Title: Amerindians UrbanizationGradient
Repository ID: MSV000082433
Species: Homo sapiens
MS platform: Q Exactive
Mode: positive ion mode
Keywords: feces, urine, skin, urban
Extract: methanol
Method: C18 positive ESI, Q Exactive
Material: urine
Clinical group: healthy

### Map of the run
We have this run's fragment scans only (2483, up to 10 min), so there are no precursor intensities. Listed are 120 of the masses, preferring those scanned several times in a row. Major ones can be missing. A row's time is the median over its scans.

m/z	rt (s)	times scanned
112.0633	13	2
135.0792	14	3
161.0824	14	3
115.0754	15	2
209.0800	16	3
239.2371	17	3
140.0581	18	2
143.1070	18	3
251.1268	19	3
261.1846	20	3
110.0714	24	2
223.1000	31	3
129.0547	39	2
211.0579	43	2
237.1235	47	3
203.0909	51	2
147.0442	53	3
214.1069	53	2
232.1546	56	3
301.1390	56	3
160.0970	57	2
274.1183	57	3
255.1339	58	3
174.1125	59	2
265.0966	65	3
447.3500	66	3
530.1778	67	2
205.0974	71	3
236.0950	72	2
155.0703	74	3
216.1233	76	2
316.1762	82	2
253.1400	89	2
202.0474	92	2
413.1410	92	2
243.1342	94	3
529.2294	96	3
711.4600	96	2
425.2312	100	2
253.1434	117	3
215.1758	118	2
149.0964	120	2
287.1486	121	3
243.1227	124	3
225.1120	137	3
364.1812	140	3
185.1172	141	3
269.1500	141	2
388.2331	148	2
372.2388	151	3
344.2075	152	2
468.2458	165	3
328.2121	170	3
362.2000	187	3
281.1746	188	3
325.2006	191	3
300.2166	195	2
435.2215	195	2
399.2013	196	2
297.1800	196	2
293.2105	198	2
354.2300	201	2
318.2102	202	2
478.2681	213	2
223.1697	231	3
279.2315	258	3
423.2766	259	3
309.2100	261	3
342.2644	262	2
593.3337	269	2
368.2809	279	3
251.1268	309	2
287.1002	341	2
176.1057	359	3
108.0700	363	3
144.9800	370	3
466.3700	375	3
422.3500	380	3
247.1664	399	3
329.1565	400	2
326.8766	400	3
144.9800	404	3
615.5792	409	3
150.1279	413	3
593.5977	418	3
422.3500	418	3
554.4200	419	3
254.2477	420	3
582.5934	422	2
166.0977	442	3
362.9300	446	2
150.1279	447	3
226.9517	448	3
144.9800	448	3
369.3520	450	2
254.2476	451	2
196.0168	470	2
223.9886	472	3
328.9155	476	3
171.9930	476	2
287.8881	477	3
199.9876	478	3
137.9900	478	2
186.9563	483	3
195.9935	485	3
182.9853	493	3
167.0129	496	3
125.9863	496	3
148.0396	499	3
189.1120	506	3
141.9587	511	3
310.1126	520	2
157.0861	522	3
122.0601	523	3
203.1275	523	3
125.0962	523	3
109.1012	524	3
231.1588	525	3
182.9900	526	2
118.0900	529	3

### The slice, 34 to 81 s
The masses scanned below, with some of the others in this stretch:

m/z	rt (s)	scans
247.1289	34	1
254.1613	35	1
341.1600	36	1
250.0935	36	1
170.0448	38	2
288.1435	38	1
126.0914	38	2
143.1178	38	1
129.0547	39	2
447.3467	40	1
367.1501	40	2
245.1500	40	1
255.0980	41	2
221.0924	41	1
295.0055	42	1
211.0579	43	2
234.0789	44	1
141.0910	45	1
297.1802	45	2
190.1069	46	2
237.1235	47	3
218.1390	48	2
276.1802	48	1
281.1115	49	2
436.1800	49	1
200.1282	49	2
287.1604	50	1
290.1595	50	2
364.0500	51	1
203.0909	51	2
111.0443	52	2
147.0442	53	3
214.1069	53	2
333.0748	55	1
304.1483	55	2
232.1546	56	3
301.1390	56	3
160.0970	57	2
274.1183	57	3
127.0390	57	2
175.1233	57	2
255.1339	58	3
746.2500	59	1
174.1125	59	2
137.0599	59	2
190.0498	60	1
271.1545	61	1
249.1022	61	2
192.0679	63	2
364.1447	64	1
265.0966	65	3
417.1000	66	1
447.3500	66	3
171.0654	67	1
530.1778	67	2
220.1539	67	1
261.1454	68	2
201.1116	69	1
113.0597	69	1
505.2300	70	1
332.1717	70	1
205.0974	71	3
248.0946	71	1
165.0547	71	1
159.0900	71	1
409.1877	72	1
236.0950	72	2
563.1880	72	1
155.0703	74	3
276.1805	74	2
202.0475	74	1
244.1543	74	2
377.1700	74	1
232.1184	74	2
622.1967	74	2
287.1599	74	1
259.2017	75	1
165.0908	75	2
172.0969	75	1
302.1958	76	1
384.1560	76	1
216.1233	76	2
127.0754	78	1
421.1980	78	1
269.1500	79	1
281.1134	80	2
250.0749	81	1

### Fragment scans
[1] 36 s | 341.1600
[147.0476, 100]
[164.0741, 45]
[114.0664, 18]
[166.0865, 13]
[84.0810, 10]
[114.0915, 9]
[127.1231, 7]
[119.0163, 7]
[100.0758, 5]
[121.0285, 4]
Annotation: Small ions: 127.1231 C7H15N2+, 84.0810 C5H10N+. No formula scored well. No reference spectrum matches.

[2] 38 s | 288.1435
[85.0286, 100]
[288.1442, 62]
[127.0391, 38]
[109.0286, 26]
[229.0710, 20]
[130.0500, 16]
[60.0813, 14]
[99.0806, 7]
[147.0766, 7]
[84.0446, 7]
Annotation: Mass differences fit C3H9N to 229.0710. Fragments: 127.0391 C6H7O3+, 109.0286 C6H5O2+, 85.0286 C4H5O2+. C13H22NO6+; most likely C13H21NO6 as [M+H]+. No structure assigned. Confidence 0.72.

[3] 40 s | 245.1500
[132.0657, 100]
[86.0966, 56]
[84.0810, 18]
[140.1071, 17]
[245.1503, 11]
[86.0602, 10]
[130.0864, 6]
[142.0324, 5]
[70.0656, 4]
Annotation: Assigned product ions: 132.0657 C5H10NO3+, 86.0966 C5H12N+, 84.0810 C5H10N+. Tentatively CC(C)CC(N)C(=O)N1CC(O)CC1C(=O)O or a related isomer (C11H20N2O4, [M+H]+). Confidence 0.67. Class: Carboxylic acids and derivatives.

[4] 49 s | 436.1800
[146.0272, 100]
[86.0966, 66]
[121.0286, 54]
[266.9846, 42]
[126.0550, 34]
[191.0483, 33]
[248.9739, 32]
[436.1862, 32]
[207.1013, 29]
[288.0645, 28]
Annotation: Small ions: 86.0966 C5H12N+. No formula scored well. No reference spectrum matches.

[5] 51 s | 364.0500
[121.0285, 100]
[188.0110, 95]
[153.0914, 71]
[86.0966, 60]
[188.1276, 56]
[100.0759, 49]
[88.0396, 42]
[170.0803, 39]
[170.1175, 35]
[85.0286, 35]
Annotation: Small ions: 88.0396 C3H6NO2+, 86.0966 C5H12N+, 85.0286 C4H5O2+. Commonly read as 86.0966 (leucine or isoleucine immonium), though other structures fit. No formula scored well. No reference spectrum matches.

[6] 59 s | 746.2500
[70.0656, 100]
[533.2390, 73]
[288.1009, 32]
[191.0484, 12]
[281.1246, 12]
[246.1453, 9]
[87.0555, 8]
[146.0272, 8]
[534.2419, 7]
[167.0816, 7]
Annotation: Small ions: 87.0555 C3H7N2O+, 70.0656 C4H8N+. Commonly read as 70.0656 (proline immonium), though other structures fit. No formula scored well. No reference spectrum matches.

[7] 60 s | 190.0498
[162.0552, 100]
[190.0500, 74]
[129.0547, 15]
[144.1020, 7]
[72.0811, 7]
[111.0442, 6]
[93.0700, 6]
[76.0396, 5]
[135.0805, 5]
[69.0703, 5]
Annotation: C10H8NO3+; most likely C10H7NO3 as [M+H]+. No structure assigned. Confidence 0.91.

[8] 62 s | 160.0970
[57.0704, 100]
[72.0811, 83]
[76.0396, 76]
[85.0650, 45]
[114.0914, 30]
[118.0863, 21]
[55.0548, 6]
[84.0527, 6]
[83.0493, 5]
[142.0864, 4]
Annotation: Peaks explained: 72.0811 C4H10N+, 57.0704 C4H9+. C7H14NO3+; most likely C7H13NO3 as [M+H]+. No structure assigned. Confidence 0.98.
Structure candidates for C7H13NO3 [M+H]+, most likely first:
Gly-C5:0, CCCCC(=O)NCC(=O)O: 0.18
Isovalerylglycine, CC(C)CC(=O)NCC(=O)O: 0.08
not listed: 0.74

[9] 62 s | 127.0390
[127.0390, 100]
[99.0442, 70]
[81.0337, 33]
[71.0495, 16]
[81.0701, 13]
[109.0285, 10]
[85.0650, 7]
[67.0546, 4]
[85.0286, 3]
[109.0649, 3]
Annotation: Assigned ions: 109.0285 C6H5O2+, 99.0442 C5H7O2+, 81.0337 C5H5O+, 71.0495 C4H7O+. Composition C6H7O3+; not identified further. Confidence 1.00.

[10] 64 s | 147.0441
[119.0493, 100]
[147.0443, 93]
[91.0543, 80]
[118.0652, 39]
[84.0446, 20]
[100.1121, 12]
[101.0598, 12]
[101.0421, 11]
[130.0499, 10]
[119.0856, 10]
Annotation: Peaks explained: 119.0493 C8H7O+, 91.0543 C7H7+. Composition C9H7O2+; not identified further. Confidence 1.00.

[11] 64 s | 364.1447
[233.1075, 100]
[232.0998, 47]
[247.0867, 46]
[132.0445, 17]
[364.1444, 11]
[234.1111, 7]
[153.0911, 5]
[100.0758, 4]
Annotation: Peaks explained: 247.0867 C16H11N2O+, 233.1075 C16H13N2+. C24H18N3O+; most likely C24H17N3O as [M+H]+. No structure assigned. Confidence 0.99. Class: Indoles and derivatives.

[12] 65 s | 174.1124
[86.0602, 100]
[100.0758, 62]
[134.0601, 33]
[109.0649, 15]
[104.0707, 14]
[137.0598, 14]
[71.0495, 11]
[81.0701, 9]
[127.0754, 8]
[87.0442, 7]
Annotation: Assigned ions: 100.0758 C5H10NO+, 86.0602 C4H8NO+. C8H16NO3+; most likely C8H15NO3 as [M+H]+. No structure assigned. Confidence 0.96.

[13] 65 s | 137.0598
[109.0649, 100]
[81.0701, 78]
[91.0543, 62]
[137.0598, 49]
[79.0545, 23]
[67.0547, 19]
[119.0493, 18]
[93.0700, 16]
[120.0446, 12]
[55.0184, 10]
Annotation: Fragment formulas: 109.0649 C7H9O+, 91.0543 C7H7+, 81.0701 C6H9+. Composition C8H9O2+; not identified further. Confidence 1.00.

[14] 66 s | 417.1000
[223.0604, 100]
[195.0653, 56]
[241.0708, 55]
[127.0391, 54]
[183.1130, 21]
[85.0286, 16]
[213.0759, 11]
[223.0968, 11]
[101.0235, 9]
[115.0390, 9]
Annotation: Best ion formula, uncertain: C17H21O12+. This scan alone may not settle the call. Confidence 0.63.

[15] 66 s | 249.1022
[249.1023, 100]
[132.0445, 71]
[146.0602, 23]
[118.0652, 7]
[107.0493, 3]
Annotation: Peaks explained: 146.0602 C9H8NO+, 132.0445 C8H6NO+, 118.0652 C8H8N+, 107.0493 C7H7O+. C16H13N2O+; most likely C16H12N2O as [M+H]+. No structure assigned. Confidence 0.77.
Structure candidates for C16H12N2O [M+H]+, most likely first:
2-(1H-indol-3-yl)-1,2-dihydroindol-3-one, O=C1c2ccccc2NC1c1c[nH]c2ccccc12: 0.32
3-(1H-indol-3-yl)-1,3-dihydroindol-2-one, OC1=Nc2ccccc2C1c1c[nH]c2ccccc12 (in silico): 0.04
2-(1H-indol-3-ylmethylideneamino)benzaldehyde, O=Cc1ccccc1N=Cc1c[nH]c2ccccc12: 0.04
not listed: 0.60

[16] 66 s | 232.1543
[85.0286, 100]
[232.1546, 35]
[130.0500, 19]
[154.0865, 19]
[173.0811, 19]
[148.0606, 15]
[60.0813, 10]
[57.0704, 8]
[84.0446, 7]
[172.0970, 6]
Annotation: Peaks explained: 130.0500 C5H8NO3+, 85.0286 C4H5O2+. Lipid: CAR 4:0 (C11H21NO4, [M+H]+).

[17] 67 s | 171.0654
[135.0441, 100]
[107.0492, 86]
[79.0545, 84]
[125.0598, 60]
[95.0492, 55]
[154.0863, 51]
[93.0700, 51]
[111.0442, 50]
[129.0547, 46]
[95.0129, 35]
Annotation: Peaks explained: 135.0441 C8H7O2+, 107.0492 C7H7O+, 79.0545 C6H7+. Composition C8H11O4+; not identified further. Confidence 1.00.

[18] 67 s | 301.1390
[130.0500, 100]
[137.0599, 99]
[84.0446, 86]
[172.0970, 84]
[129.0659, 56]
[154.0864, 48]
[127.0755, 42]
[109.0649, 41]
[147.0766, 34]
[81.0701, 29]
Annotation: Assigned product ions: 137.0599 C8H9O2+, 130.0500 C5H8NO3+. Composition C13H21N2O6+; not identified further. Confidence 1.00. Class: Carboxylic acids and derivatives.

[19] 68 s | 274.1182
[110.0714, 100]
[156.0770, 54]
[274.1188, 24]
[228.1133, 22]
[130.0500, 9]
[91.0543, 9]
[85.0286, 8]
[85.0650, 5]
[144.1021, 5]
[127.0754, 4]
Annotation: The precursor loses CH2O2 (formic acid (or H2O + CO)) to 228.1133. Diagnostic: 110.0714 histidine immonium, 91.0543 benzyl/tropylium. [M+H]+ of C14H15N3O3; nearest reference C(C(=O)NC(Cc1cnc[nH]1)C(=O)O)c1ccccc1, or a close isomer.

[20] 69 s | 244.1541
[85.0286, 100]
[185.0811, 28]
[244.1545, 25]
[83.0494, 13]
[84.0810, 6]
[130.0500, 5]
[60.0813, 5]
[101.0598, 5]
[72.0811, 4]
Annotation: Assigned product ions: 185.0811 C9H13O4+, 85.0286 C4H5O2+, 83.0494 C5H7O+. [M+H]+ of CAR 5:1, C12H21NO4 (rule-based lipid annotation).

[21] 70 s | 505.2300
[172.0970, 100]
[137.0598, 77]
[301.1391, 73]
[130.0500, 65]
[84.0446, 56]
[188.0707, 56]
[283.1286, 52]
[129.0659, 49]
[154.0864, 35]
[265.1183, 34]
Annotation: Peaks explained: 172.0970 C8H14NO3+, 137.0598 C8H9O2+. C24H33N4O8+; most likely C24H32N4O8 as [M+H]+. No structure assigned. Confidence 0.96. Class: Carboxylic acids and derivatives.

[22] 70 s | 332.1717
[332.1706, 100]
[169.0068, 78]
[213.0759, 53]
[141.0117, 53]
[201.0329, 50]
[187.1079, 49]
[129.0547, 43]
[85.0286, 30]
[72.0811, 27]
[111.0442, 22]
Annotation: Peaks explained: 213.0759 C10H13O5+, 129.0547 C6H9O3+, 111.0442 C6H7O2+, 85.0286 C4H5O2+, 72.0811 C4H10N+. Best ion formula, uncertain: C15H26NO7+. Confidence 0.51.

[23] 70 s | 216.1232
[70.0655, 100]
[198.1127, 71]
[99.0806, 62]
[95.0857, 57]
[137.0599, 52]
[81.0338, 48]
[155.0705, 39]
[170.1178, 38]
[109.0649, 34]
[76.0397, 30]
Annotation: Peaks explained: 198.1127 C10H16NO3+, 137.0599 C8H9O2+, 99.0806 C6H11O+, 95.0857 C7H11+, 81.0338 C5H5O+, 70.0655 C4H8N+. C10H18NO4+; most likely C10H17NO4 as [M+H]+. No structure assigned. Confidence 0.93. Class: Carboxylic acids and derivatives.

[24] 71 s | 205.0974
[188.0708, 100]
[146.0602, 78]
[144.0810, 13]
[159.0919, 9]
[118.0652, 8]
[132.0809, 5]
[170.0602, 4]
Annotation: Fragment formulas: 188.0708 C11H10NO2+, 159.0919 C10H11N2+, 146.0602 C9H8NO+, 144.0810 C10H10N+. C11H12N2O2, seen as [M+H]+. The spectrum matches Tryptophan, C(c1c[nH]c2ccccc12)C(N)C(=O)O (MSI level 2). The spectrum does not separate it from O=C(O)CNCc1c[nH]c2ccccc12. Class: Indoles and derivatives.

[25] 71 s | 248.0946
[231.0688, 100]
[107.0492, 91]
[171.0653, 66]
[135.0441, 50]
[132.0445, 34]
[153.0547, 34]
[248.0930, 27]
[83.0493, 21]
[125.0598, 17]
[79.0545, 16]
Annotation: Assigned ions: 231.0688 C10H15O4S+, 171.0653 C8H11O4+, 135.0441 C8H7O2+, 107.0492 C7H7O+. Composition C10H18NO4S+; not identified further. Confidence 0.99.

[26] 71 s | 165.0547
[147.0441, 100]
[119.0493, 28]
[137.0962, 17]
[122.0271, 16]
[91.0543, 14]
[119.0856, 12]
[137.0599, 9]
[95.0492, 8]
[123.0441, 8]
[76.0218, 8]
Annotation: Assigned ions: 147.0441 C9H7O2+, 137.0599 C8H9O2+, 123.0441 C7H7O2+, 119.0493 C8H7O+, 95.0492 C6H7O+, 91.0543 C7H7+. Composition C9H9O3+; not identified further. Confidence 1.00. Class: Cinnamic acids and derivatives.

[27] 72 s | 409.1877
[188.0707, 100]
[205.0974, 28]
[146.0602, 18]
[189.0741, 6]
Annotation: Elutes with scan 24, and together they fit one molecule, C11H12N2O2, as [M+H]+ there and [2M+H]+ here. So this ion is probably C22H25N4O4+.

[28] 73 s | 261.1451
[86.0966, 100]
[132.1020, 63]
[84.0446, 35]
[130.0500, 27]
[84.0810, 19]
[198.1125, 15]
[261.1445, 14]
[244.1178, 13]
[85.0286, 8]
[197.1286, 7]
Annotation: Fragments: 132.1020 C6H14NO2+, 86.0966 C5H12N+. Formula C11H20N2O5, ion [M+H]+. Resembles gamma-Glutamylleucine (CC(C)CC(N=C(O)CCC(N)C(=O)O)C(=O)O) but not peak for peak; possibly an isomer.

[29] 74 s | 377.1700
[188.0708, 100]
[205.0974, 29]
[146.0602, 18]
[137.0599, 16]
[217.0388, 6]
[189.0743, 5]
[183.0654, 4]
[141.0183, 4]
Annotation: Fragments: 205.0974 C11H13N2O2+, 188.0708 C11H10NO2+, 146.0602 C9H8NO+, 137.0599 C8H9O2+. Best ion formula, uncertain: C19H25N2O6+. Confidence 0.59. Class: Carboxylic acids and derivatives.

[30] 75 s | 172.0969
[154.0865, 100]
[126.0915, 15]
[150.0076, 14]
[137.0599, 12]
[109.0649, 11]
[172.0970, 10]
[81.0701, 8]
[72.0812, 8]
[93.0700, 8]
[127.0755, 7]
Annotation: Assigned product ions: 154.0865 C8H12NO2+, 137.0599 C8H9O2+, 126.0915 C7H12NO+, 109.0649 C7H9O+. Composition C8H14NO3+; not identified further. Confidence 1.00.

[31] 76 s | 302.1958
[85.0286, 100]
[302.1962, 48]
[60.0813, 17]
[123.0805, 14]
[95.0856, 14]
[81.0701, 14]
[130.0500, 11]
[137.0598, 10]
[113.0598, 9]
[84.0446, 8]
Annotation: Assigned product ions: 123.0805 C8H11O+, 95.0856 C7H11+, 85.0286 C4H5O2+, 60.0813 C3H10N+. acylcarnitine; CAR 8:1;O; C15H27NO5; [M+H]+.

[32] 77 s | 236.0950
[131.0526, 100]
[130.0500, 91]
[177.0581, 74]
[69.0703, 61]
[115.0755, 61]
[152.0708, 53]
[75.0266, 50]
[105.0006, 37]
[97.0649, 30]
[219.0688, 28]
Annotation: Peaks explained: 177.0581 C7H13O3S+, 131.0526 C6H11OS+, 130.0500 C5H8NO3+. C9H18NO4S+; most likely C9H17NO4S as [M+H]+. No structure assigned. Confidence 0.87. Class: Carboxylic acids and derivatives.
Structure candidates for C9H17NO4S [M+H]+, most likely first:
2-acetamido-3-(4-hydroxybutan-2-ylsulfanyl)propanoic acid, CC(=O)NC(CSC(C)CCO)C(=O)O: 0.06
N-acetyl-S-(3-hydroxypropyl-1-methyl)-cysteine, CC(=O)NC(CSCCCCO)C(=O)O: 0.05
not listed: 0.89

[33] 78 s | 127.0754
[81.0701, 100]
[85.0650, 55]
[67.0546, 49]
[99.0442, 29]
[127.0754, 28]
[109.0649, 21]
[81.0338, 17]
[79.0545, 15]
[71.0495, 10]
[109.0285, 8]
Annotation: Assigned ions: 85.0650 C5H9O+, 81.0701 C6H9+. Composition C7H11O2+; not identified further. Confidence 1.00.

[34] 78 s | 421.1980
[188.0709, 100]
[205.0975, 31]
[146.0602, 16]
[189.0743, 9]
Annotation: No formula scored well. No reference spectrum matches.

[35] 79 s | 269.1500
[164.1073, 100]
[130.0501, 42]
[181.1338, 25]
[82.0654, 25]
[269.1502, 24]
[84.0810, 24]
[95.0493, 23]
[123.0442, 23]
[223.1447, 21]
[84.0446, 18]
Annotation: Fragment formulas: 181.1338 C10H17N2O+, 164.1073 C10H14NO+, 130.0501 C5H8NO3+. C13H21N2O4+; most likely C13H20N2O4 as [M+H]+. No structure assigned. Confidence 0.90. Class: Carboxylic acids and derivatives.

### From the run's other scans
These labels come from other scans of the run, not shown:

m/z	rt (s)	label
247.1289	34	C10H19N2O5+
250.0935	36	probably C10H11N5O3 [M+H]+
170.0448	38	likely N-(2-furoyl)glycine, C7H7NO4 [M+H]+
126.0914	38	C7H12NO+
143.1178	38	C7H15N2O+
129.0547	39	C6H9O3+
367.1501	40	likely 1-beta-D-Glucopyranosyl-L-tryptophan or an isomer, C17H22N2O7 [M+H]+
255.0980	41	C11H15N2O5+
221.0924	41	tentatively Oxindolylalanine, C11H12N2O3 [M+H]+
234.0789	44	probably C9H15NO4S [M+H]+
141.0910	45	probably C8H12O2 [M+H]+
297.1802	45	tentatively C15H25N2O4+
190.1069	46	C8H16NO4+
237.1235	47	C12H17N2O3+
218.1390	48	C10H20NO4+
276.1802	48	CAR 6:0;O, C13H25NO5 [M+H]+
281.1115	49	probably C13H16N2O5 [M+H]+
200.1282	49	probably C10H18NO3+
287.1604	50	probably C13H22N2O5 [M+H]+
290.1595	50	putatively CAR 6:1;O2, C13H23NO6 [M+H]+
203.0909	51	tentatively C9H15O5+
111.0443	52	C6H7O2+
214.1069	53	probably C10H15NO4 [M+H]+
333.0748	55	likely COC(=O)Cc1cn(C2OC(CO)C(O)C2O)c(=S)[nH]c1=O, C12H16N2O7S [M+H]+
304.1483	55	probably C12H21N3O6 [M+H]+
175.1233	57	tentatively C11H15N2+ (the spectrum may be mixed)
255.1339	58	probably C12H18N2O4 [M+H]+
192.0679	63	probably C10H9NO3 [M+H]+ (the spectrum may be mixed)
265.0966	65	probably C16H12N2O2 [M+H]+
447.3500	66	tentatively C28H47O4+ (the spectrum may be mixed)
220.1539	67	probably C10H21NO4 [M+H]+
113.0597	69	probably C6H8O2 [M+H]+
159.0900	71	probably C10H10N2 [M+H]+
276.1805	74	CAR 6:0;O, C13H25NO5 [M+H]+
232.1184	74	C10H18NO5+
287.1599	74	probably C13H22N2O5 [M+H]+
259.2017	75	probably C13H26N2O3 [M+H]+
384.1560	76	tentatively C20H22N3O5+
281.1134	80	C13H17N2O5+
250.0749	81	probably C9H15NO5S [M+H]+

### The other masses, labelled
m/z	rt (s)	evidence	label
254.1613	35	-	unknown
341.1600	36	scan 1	unknown
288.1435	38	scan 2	probably C13H21NO6 [M+H]+
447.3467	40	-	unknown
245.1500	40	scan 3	tentatively CC(C)CC(N)C(=O)N1CC(O)CC1C(=O)O or an isomer, C11H20N2O4 [M+H]+
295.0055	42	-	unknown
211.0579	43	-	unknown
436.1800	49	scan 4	unknown
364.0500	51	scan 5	unknown
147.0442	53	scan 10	C9H7O2+
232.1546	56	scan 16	CAR 4:0, C11H21NO4 [M+H]+
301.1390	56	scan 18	C13H21N2O6+
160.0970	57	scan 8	probably C7H13NO3 [M+H]+
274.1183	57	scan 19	tentatively O=C(Cc1ccccc1)NC(Cc1cnc[nH]1)C(=O)O or an isomer, C14H15N3O3 [M+H]+
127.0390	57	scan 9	C6H7O3+
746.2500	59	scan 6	unknown
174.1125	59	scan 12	probably C8H15NO3 [M+H]+
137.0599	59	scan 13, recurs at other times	C8H9O2+ (perhaps background, or a peak's tail)
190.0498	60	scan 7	probably C10H7NO3 [M+H]+
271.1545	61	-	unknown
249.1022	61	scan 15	probably C16H12N2O [M+H]+
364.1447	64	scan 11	probably C24H17N3O [M+H]+
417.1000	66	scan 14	tentatively C17H21O12+
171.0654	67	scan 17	C8H11O4+
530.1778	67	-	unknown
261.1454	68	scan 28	tentatively gamma-Glutamylleucine or an isomer, C11H20N2O5 [M+H]+
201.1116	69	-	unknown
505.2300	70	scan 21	probably C24H32N4O8 [M+H]+
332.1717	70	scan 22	tentatively C15H26NO7+
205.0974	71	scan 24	putatively Tryptophan or an isomer, C11H12N2O2 [M+H]+
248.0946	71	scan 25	C10H18NO4S+
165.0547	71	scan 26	C9H9O3+
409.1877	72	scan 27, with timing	probably [2M+H]+ of the molecule that gives 205.0974 (putatively Tryptophan or an isomer)
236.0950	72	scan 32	probably C9H17NO4S [M+H]+
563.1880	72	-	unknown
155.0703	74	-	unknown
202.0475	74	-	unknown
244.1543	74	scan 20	CAR 5:1, C12H21NO4 [M+H]+
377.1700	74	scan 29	tentatively C19H25N2O6+
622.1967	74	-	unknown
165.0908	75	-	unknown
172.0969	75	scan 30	C8H14NO3+
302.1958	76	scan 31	CAR 8:1;O, C15H27NO5 [M+H]+
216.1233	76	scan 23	probably C10H17NO4 [M+H]+
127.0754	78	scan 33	C7H11O2+
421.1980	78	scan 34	unknown
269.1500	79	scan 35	probably C13H20N2O4 [M+H]+

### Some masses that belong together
- At 71 s, 2 masses probably come from one molecule, putatively Tryptophan or an isomer (C11H12N2O2): 205.0974 [M+H]+ and 409.1877 [2M+H]+.